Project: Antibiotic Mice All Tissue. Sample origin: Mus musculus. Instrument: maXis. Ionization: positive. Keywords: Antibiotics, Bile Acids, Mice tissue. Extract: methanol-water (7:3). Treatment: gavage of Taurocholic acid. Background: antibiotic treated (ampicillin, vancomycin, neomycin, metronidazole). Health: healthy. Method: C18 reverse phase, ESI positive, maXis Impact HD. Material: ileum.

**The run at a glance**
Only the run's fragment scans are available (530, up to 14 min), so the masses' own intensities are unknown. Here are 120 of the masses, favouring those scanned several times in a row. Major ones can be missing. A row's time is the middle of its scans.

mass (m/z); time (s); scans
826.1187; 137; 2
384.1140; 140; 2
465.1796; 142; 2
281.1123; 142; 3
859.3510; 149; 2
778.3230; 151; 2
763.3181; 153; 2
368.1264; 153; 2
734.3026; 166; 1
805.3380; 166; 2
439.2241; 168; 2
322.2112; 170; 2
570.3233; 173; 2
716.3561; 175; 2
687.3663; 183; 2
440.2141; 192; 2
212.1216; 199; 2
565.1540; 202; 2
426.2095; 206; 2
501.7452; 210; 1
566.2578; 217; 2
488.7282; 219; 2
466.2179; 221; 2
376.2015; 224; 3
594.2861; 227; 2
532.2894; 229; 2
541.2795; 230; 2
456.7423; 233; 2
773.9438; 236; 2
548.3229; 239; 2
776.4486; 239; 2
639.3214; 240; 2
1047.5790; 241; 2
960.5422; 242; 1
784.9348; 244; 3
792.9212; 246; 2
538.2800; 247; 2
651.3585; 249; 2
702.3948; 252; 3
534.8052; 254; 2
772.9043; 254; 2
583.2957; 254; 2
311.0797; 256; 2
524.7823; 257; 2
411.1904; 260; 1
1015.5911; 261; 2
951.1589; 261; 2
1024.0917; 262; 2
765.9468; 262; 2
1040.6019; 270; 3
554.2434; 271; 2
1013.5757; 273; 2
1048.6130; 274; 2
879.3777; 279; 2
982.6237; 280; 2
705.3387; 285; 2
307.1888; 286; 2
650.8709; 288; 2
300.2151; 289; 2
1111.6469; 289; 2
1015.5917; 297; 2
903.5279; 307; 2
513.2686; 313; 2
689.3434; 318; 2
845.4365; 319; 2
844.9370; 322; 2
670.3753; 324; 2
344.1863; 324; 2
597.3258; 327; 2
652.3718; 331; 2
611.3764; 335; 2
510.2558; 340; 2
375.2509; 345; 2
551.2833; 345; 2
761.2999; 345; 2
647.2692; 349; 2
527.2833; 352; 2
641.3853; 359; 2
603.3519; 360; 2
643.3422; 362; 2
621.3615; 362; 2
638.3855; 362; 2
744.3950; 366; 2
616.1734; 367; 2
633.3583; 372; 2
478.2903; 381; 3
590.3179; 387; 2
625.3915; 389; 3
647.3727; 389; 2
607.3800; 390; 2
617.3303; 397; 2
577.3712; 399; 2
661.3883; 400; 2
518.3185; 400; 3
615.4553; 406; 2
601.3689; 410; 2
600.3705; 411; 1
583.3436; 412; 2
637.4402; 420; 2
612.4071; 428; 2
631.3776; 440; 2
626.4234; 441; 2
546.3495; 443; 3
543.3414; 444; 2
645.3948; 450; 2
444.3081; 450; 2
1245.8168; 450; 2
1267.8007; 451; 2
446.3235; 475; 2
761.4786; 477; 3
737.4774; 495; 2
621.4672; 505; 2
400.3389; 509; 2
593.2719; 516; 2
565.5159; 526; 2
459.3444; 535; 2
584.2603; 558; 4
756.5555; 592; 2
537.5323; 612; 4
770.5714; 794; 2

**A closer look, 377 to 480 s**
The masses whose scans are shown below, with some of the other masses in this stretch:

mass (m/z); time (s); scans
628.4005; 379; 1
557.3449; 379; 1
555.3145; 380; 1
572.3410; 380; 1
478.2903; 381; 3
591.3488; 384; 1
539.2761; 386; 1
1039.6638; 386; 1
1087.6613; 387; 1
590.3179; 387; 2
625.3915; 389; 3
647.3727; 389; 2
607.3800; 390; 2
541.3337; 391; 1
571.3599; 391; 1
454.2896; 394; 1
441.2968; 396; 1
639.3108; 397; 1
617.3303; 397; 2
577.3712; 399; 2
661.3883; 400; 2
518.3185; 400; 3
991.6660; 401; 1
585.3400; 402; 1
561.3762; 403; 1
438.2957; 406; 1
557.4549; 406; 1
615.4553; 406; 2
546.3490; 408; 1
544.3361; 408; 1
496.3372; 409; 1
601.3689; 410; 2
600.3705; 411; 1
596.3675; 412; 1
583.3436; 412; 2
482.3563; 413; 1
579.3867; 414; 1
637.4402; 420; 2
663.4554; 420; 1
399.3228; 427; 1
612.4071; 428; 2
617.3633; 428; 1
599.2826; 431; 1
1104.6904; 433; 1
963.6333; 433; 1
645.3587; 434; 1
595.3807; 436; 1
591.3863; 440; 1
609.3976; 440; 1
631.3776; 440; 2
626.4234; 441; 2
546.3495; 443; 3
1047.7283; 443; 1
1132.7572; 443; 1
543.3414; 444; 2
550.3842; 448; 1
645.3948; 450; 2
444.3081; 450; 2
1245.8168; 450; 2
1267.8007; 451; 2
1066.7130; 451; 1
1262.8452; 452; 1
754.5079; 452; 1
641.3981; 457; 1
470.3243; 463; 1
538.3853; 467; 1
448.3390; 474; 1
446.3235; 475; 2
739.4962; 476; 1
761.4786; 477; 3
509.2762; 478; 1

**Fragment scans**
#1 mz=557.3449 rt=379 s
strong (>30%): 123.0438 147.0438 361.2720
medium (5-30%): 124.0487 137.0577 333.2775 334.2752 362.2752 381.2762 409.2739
The ion is C33H49O7+.
Fragment ions: 409.2739 C27H37O3+; 381.2762 C26H37O2+; 361.2720 C23H37O3+; 333.2775 C22H37O2+; 147.0438 C9H7O2+; 123.0438 C7H7O2+

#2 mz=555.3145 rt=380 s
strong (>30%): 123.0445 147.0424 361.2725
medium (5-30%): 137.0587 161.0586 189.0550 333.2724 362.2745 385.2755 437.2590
Ion C29H47O10+, likely [M+H]+ of C29H46O10; structure open.
Fragment ions: 385.2755 C25H37O3+; 361.2725 C23H37O3+; 189.0550 C11H9O3+; 161.0586 C10H9O2+; 137.0587 C8H9O2+; 123.0445 C7H7O2+

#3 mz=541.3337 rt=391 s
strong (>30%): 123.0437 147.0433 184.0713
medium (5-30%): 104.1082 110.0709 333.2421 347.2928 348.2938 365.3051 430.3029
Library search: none. Formula: undetermined. Precursor loses C6H8O6 to 365.3051.

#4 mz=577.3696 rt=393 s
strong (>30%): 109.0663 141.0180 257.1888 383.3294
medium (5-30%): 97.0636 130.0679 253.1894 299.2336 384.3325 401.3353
Tentative composition C33H53O8+. Likely class: Steroids and steroid derivatives.
Fragment ions: 383.3294 C27H43O+; 257.1888 C18H25O+; 141.0180 C6H5O4+; 97.0636 C6H9O+

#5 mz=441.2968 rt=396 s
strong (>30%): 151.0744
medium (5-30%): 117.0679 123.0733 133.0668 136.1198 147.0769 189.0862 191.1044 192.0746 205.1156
Tentative composition C28H41O4+.
Fragment ions: 151.0744 C9H11O2+

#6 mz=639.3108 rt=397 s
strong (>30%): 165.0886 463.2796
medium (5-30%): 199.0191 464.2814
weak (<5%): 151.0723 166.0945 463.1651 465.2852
Tentative composition C34H48NaO10+.
Fragment ions: 463.2796 C28H40NaO4+; 165.0886 C8H14NaO2+; 151.0723 C7H12NaO2+

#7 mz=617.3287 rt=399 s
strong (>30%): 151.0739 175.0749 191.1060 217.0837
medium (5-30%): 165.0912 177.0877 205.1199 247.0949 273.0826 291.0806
Tentative composition C34H49O10+. Another ion of the same compound would help confirm this.

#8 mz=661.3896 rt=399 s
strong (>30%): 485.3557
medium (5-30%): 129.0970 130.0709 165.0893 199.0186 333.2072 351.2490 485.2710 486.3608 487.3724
Tentative composition C35H58NaO10+.

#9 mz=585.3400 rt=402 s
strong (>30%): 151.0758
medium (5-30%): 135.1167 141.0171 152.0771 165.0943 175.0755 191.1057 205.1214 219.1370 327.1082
Tentative composition C34H49O8+.
Fragment ions: 327.1082 C15H19O8+; 219.1370 C14H19O2+; 205.1214 C13H17O2+; 191.1057 C12H15O2+; 175.0755 C11H11O2+; 151.0758 C9H11O2+; 141.0171 C6H5O4+; 135.1167 C10H15+

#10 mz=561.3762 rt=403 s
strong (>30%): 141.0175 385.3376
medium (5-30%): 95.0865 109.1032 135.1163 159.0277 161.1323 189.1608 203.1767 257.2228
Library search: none. Formula: undetermined. Fragments with one fitting formula: 161.1323 C12H17+, 135.1163 C10H15+, 95.0865 C7H11+.

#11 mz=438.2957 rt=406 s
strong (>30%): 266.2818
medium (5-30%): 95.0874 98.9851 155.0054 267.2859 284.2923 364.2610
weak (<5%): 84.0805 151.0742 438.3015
The ion is C21H45NO6P+. A better scan would help confirm this.

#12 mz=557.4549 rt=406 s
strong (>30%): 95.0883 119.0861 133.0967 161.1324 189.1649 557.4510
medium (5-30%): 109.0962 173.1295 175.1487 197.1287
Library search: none. Formula: undetermined. Fragments with one fitting formula: 161.1324 C12H17+, 133.0967 C5H13N2O2+, 119.0861 C9H11+.

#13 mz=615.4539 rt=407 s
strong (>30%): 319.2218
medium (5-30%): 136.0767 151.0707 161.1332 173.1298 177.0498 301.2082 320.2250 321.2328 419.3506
The ion is C36H64NaO6+. A better scan would help confirm this.
Fragment ions: 319.2218 C18H32NaO3+; 161.1332 C12H17+

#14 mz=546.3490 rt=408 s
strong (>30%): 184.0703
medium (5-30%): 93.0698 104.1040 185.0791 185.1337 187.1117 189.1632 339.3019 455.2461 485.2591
Tentative composition C28H53NO7P+. A better scan would help confirm this.

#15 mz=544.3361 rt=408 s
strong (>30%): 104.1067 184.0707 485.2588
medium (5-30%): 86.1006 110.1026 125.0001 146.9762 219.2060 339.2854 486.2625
The ion is C28H51NO7P+. A better scan would help confirm this.

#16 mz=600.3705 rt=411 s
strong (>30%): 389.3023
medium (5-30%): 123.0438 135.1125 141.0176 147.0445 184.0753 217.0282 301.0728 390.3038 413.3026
Tentative composition C31H54NO10+. Another ion of the same compound would help confirm this.
Fragment ions: 389.3023 C25H41O3+; 184.0753 C12H10NO+; 147.0445 C9H7O2+; 141.0176 C6H5O4+; 123.0438 C7H7O2+

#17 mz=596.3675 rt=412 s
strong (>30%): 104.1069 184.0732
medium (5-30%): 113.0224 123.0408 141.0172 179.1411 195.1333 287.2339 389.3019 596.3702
LPC 24:6, C32H54NO7P, [M+H]+; lysophosphatidylcholine by its class-specific fragments.
Fragment ions: 596.3702 C32H55NO7P+ precursor; 389.3019 C25H41O3+; 184.0732 C5H15NO4P+; 141.0172 C6H5O4+; 113.0224 C5H5O3+; 104.1069 C5H14NO+

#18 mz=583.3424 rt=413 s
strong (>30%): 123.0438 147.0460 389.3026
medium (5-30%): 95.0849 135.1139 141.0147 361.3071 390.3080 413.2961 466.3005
Ion C31H51O10+, likely [M+H]+ of C31H50O10; structure open. A better scan would help confirm this.
Fragment ions: 389.3026 C25H41O3+; 361.3071 C24H41O2+; 123.0438 C7H7O2+; 95.0849 C7H11+

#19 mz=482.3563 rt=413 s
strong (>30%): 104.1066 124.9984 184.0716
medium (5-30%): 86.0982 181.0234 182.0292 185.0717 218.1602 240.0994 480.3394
The ion is C24H53NO6P+. A better scan would help confirm this.

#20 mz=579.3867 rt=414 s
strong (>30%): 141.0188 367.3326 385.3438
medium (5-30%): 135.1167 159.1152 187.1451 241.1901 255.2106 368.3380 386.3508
The ion is C33H55O8+.

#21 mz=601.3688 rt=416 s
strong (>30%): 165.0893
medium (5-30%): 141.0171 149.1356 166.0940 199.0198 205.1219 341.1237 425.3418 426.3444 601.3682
Tentative composition C33H54NaO8+. Another ion of the same compound would help confirm this.
Fragment ions: 601.3682 C33H54NaO8+ precursor; 426.3444 C27H47NaO2+•; 425.3418 C29H45O2+; 341.1237 C16H21O8+; 205.1219 C13H17O2+; 199.0198 C6H8NaO6+; 165.0893 C8H14NaO2+; 141.0171 C6H5O4+

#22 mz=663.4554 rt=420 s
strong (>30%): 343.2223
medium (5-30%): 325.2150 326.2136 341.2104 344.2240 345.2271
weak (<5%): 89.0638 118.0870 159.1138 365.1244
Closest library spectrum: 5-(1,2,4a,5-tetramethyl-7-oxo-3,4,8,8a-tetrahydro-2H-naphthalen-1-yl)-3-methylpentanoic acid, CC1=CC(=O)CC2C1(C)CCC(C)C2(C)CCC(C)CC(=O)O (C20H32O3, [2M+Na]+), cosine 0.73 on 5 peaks; too weak to name it. Formula: undetermined.

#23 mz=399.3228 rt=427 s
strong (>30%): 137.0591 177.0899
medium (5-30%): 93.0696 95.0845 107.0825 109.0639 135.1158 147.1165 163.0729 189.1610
Tentative composition C27H43O2+. A better scan would help confirm this.
Fragment ions: 177.0899 C11H13O2+; 147.1165 C11H15+; 137.0591 C8H9O2+; 135.1158 C10H15+; 109.0639 C7H9O+; 95.0845 C7H11+; 93.0696 C7H9+

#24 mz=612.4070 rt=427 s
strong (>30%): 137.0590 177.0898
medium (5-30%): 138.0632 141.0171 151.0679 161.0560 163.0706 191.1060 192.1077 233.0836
Ion C33H58NO9+, likely [M+NH4]+ of C33H54O9; structure open. Likely class: Prenol lipids. A better scan would help confirm this.
Fragment ions: 191.1060 C12H15O2+; 177.0898 C11H13O2+; 141.0171 C6H5O4+; 137.0590 C8H9O2+

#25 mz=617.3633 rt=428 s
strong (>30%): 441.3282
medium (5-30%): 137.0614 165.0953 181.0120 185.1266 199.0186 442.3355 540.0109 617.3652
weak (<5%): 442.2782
Comes out with scan 24, and together they fit one molecule, C33H54O9, as [M+NH4]+ there and [M+Na]+ here. So this ion is probably C33H54NaO9+.

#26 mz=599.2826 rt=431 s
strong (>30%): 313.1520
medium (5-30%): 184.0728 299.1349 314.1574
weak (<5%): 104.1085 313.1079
Ion C34H39N4O6+, likely [M+H]+ of C34H38N4O6; structure open. Likely class: Tetrapyrroles and derivatives.
Fragment ions: 299.1349 C12H19N4O5+
Ranked candidates for C34H38N4O6 [M+H]+: C=CC1=C(C)C(=Cc2[nH]c(Cc3[nH]c(C=C4NC(=O)C(C)=C4C=C)c(C)c3CCC(=O)O)c(CCC(=O)OC)c2C)NC1=O (0.21); C=CC1=C(C)C(=Cc2[nH]c(Cc3[nH]c(C=C4NC(=O)C(C)=C4C=C)c(C)c3CCC(=O)OC)c(CCC(=O)O)c2C)NC1=O (0.07); C=CC1=C(C)C(=O)NC1=Cc1[nH]c(Cc2[nH]c(C=C3NC(=O)C(C)=C3C=C)c(C)c2CCC(=O)OC)c(CCC(=O)O)c1C (0.07); COc1cc(-c2ccc(N(C)CCN(C)c3ccc(-c4cc(OC)c(C(C)=O)c(OC)c4)nc3)cn2)cc(OC)c1C(C)=O (0.06); C=CC1=C(C)C(=Cc2[nH]c(Cc3[nH]c(C=C4NC(=O)C(C=C)=C4C)c(C)c3CCC(=O)OC)c(CCC(=O)O)c2C)NC1=O (0.04); something else (0.55)

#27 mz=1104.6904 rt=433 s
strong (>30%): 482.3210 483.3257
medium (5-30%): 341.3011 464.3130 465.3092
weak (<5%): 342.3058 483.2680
A weak lead: LPC 20:4, C28H50NO7P, [2M+NH4]+. Another ion of the same compound would help confirm this.

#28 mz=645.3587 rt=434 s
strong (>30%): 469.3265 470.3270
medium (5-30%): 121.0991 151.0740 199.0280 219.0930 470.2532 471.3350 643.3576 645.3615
Tentative composition C34H54NaO10+. A better scan would help confirm this.
Fragment ions: 469.3265 C28H46NaO4+; 151.0740 C9H11O2+

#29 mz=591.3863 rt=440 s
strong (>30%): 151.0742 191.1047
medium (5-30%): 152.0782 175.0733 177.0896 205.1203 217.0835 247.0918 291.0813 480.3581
Tentative composition C34H55O8+. A better scan would help confirm this.
Fragment ions: 177.0896 C11H13O2+; 151.0742 C9H11O2+

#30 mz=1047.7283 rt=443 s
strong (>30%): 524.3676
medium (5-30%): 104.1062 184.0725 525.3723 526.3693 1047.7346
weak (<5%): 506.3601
The ion is C52H109N2O14P2+. Some main peaks are unassigned, so the spectrum may be mixed.

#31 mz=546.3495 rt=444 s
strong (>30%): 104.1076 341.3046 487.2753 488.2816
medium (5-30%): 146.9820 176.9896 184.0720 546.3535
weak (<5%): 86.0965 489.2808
Lipid LPC 18:0 (C26H54NO7P, [M+Na]+), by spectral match. Class: lysophosphatidylcholine.
Fragment ions: 546.3535 C26H54NNaO7P+ precursor; 487.2753 C23H45NaO7P+; 341.3046 C21H41O3+; 146.9820 C2H5NaO4P+; 104.1076 C5H14NO+

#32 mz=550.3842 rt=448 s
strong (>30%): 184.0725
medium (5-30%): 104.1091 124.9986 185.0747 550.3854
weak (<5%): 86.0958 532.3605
[M+H]+ of LPC 20:1, C28H56NO7P.
Fragment ions: 550.3854 C28H57NO7P+ precursor; 184.0725 C5H15NO4P+; 124.9986 C2H6O4P+

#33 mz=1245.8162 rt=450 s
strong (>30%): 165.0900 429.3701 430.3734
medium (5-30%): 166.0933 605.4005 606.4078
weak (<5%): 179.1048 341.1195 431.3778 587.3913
Tentative composition C70H117O18+.
Fragment ions: 429.3701 C29H49O2+; 165.0900 C10H13O2+

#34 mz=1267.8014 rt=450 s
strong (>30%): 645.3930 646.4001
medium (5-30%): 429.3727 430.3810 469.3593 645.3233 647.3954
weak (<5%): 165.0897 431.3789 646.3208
Tentative composition C70H116NaO18+. Some main peaks are unassigned, so the spectrum may be mixed.

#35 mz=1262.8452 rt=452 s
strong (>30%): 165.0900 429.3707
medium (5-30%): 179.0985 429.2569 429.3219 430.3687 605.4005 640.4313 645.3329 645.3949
Tentative composition C70H120NO18+. Another ion of the same compound would help confirm this.
Fragment ions: 430.3687 C28H48NO2+; 429.3707 C29H49O2+; 429.3219 C24H45O6+; 429.2569 C33H33+; 165.0900 C10H13O2+

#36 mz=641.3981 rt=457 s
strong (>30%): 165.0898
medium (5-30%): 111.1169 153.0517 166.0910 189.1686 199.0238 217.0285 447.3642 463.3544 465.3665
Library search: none. Formula: undetermined. Precursor loses C6H8O6 to 465.3665. Fragments with one fitting formula: 111.1169 C8H15+.

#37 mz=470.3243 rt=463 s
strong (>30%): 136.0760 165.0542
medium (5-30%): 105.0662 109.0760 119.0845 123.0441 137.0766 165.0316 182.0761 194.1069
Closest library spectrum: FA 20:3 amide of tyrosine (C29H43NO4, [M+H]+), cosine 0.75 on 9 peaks; too weak to name it. Formula: undetermined. Fragments with one fitting formula: 136.0760 C8H10NO+, 109.0760 C6H9N2+. Often a marker: 136.0760 (tyrosine immonium); isomers are possible.

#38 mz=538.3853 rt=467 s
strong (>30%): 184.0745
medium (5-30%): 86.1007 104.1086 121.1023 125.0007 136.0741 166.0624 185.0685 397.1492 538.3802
A weak lead: LPC 19:0, C27H56NO7P, [M+H]+.
Fragment ions: 538.3802 C27H57NO7P+ precursor; 185.0685 C8H11NO4+•; 166.0624 C5H13NO3P+; 125.0007 C2H6O4P+

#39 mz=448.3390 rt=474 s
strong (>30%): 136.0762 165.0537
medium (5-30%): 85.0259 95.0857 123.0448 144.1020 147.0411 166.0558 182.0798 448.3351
The ion is C27H46NO4+. Likely class: Carboxylic acids and derivatives.
Fragment ions: 182.0798 C9H12NO3+; 165.0537 C9H9O3+; 144.1020 C7H14NO2+; 136.0762 C8H10NO+; 123.0448 C7H7O2+; 95.0857 C7H11+

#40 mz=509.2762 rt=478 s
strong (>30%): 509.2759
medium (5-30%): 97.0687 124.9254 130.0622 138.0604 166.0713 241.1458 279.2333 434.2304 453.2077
Tentative composition C29H43NaO4P+. Another ion of the same compound would help confirm this.

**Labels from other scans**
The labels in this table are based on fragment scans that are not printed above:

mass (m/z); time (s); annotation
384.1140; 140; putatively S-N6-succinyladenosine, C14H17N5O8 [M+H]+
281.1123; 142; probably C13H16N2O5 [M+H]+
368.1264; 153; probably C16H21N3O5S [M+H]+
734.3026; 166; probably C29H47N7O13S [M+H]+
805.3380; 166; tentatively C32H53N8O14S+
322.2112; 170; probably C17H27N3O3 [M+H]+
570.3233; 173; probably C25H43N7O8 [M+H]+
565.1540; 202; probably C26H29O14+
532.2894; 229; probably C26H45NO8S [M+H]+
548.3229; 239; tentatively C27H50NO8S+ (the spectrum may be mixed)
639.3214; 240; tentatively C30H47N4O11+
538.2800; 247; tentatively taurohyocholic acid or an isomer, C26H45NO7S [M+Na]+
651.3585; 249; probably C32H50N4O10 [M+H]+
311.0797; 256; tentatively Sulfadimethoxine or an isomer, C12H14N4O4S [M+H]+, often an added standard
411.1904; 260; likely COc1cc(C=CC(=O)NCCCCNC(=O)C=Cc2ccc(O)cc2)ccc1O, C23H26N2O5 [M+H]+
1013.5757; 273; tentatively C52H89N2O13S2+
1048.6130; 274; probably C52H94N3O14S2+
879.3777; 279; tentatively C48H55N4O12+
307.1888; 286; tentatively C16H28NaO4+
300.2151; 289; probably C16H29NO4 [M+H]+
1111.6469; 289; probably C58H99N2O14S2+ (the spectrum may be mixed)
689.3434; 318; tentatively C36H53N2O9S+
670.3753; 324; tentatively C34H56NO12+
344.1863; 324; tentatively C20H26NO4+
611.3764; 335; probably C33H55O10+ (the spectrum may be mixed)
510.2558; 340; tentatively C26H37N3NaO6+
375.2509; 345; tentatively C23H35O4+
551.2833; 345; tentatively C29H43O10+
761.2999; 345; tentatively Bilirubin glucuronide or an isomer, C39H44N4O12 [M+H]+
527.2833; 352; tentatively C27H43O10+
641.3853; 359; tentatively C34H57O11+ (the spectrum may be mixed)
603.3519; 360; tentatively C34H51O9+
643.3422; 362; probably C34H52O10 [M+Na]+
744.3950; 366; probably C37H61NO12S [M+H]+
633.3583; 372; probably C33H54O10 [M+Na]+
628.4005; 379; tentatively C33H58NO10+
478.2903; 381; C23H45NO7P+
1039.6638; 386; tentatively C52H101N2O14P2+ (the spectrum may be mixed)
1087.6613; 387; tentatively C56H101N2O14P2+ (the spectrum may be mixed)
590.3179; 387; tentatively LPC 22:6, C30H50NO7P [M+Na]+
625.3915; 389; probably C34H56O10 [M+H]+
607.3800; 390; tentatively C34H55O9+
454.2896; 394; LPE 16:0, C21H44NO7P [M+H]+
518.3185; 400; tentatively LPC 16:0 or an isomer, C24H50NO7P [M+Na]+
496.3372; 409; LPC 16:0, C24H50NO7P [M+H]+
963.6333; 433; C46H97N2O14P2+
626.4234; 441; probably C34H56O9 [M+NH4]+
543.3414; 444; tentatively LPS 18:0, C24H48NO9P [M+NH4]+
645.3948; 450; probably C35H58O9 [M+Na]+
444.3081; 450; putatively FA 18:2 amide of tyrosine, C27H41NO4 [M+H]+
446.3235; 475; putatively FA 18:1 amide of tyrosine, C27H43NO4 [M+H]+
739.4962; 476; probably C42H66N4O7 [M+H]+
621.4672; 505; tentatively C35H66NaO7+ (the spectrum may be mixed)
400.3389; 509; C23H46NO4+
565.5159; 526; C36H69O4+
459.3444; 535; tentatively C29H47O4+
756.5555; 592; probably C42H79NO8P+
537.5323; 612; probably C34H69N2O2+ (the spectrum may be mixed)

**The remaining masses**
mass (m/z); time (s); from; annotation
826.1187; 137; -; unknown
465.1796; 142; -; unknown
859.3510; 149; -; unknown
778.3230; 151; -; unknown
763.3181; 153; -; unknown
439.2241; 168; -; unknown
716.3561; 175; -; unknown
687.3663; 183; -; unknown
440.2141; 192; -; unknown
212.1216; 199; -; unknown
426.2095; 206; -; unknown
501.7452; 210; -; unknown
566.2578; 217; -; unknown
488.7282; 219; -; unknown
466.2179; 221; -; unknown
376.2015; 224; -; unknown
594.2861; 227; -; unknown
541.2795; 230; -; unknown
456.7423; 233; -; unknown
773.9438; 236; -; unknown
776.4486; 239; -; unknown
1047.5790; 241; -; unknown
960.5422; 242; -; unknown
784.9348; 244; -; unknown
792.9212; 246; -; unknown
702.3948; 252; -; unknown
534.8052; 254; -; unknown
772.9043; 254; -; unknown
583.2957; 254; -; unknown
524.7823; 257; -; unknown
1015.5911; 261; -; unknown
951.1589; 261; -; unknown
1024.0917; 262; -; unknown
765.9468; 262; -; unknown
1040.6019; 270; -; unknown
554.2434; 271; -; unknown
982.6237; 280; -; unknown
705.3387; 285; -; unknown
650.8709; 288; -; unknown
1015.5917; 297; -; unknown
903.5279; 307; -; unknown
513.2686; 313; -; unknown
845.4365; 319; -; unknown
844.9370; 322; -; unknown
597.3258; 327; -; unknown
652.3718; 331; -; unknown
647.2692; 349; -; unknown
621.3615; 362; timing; probably [M+H]+ of the molecule that gives 643.3422 (C34H52O10)
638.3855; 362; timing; probably [M+NH4]+ of the molecule that gives 643.3422 (C34H52O10)
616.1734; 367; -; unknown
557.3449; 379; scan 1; C33H49O7+
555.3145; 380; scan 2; probably C29H46O10 [M+H]+
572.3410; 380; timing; probably [M+NH4]+ of the molecule that gives 555.3145 (C29H46O10)
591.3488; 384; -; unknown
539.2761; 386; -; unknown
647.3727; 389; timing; probably [M+Na]+ of the molecule that gives 625.3915 (C34H56O10)
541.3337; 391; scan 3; unknown
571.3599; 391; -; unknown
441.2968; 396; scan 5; tentatively C28H41O4+
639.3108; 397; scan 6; tentatively C34H48NaO10+
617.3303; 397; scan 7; tentatively C34H49O10+
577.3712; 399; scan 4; tentatively C33H53O8+
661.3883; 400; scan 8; tentatively C35H58NaO10+
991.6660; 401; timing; probably [2M+H]+ of the molecule that gives 518.3185 (tentatively LPC 16:0 or an isomer)
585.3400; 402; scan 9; tentatively C34H49O8+
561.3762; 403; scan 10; unknown
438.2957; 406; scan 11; probably C21H45NO6P+
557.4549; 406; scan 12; unknown
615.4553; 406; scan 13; probably C36H64NaO6+
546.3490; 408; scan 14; tentatively C28H53NO7P+
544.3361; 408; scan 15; probably C28H51NO7P+
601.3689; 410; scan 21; tentatively C33H54NaO8+
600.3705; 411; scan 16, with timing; probably [M+NH4]+ of the molecule that gives 583.3436 (C31H50O10)
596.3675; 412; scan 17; LPC 24:6, C32H54NO7P [M+H]+
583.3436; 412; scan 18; probably C31H50O10 [M+H]+
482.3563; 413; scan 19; probably C24H53NO6P+
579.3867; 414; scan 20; probably C33H55O8+
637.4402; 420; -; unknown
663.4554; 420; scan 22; unknown
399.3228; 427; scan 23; tentatively C27H43O2+
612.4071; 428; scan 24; probably C33H54O9 [M+NH4]+
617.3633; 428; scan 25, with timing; probably [M+Na]+ of the molecule that gives 612.4071 (C33H54O9)
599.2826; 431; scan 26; probably C34H38N4O6 [M+H]+
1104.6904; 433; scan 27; tentatively LPC 20:4, C28H50NO7P [2M+NH4]+
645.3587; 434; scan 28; tentatively C34H54NaO10+
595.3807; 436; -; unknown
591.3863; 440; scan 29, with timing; probably [M+H-H2O]+ of the molecule that gives 626.4234 (C34H56O9)
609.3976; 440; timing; probably [M+H]+ of the molecule that gives 626.4234 (C34H56O9)
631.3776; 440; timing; probably [M+Na]+ of the molecule that gives 626.4234 (C34H56O9)
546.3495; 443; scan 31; putatively LPC 18:0, C26H54NO7P [M+Na]+
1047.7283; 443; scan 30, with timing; probably [2M+H]+ of the molecule that gives 546.3495 (putatively LPC 18:0)
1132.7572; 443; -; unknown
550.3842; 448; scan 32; LPC 20:1, C28H56NO7P [M+H]+
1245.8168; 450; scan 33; tentatively C70H117O18+
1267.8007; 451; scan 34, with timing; probably [2M+Na]+ of the molecule that gives 645.3948 (C35H58O9)
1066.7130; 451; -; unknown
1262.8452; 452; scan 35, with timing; probably [2M+NH4]+ of the molecule that gives 645.3948 (C35H58O9)
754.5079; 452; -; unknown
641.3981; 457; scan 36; unknown
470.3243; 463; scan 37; unknown
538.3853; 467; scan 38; tentatively LPC 19:0, C27H56NO7P [M+H]+
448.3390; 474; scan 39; C27H46NO4+
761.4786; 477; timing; probably [M+Na]+ of the molecule that gives 739.4962 (C42H66N4O7)
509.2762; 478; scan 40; tentatively C29H43NaO4P+
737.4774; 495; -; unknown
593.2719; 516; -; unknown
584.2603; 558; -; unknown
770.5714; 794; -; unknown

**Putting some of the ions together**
- At 362 s, 3 masses probably come from one molecule, C34H52O10: 643.3422 [M+Na]+, 621.3615 [M+H]+ and 638.3855 [M+NH4]+.
- At 380 s, 2 masses probably come from one molecule, C29H46O10: 555.3145 [M+H]+ and 572.3410 [M+NH4]+.
- At 389 s, 2 masses probably come from one molecule, C34H56O10: 625.3915 [M+H]+ and 647.3727 [M+Na]+.
- At 400 s, 2 masses probably come from one molecule, tentatively LPC 16:0 or an isomer (C24H50NO7P): 518.3185 [M+Na]+ and 991.6660 [2M+H]+.
- At 412 s, 2 masses probably come from one molecule, C31H50O10: 583.3436 [M+H]+ and 600.3705 [M+NH4]+.
- At 428 s, 2 masses probably come from one molecule, C33H54O9: 612.4071 [M+NH4]+ and 617.3633 [M+Na]+.
- At 441 s, 4 masses probably come from one molecule, C34H56O9: 626.4234 [M+NH4]+, 609.3976 [M+H]+, 631.3776 [M+Na]+ and 591.3863 [M+H-H2O]+.
- At 443 s, 2 masses probably come from one molecule, putatively LPC 18:0 (C26H54NO7P): 546.3495 [M+Na]+ and 1047.7283 [2M+H]+.
- At 450 s, 3 masses probably come from one molecule, C35H58O9: 645.3948 [M+Na]+, 1267.8007 [2M+Na]+ and 1262.8452 [2M+NH4]+.
- At 476 s, 2 masses probably come from one molecule, C42H66N4O7: 739.4962 [M+H]+ and 761.4786 [M+Na]+.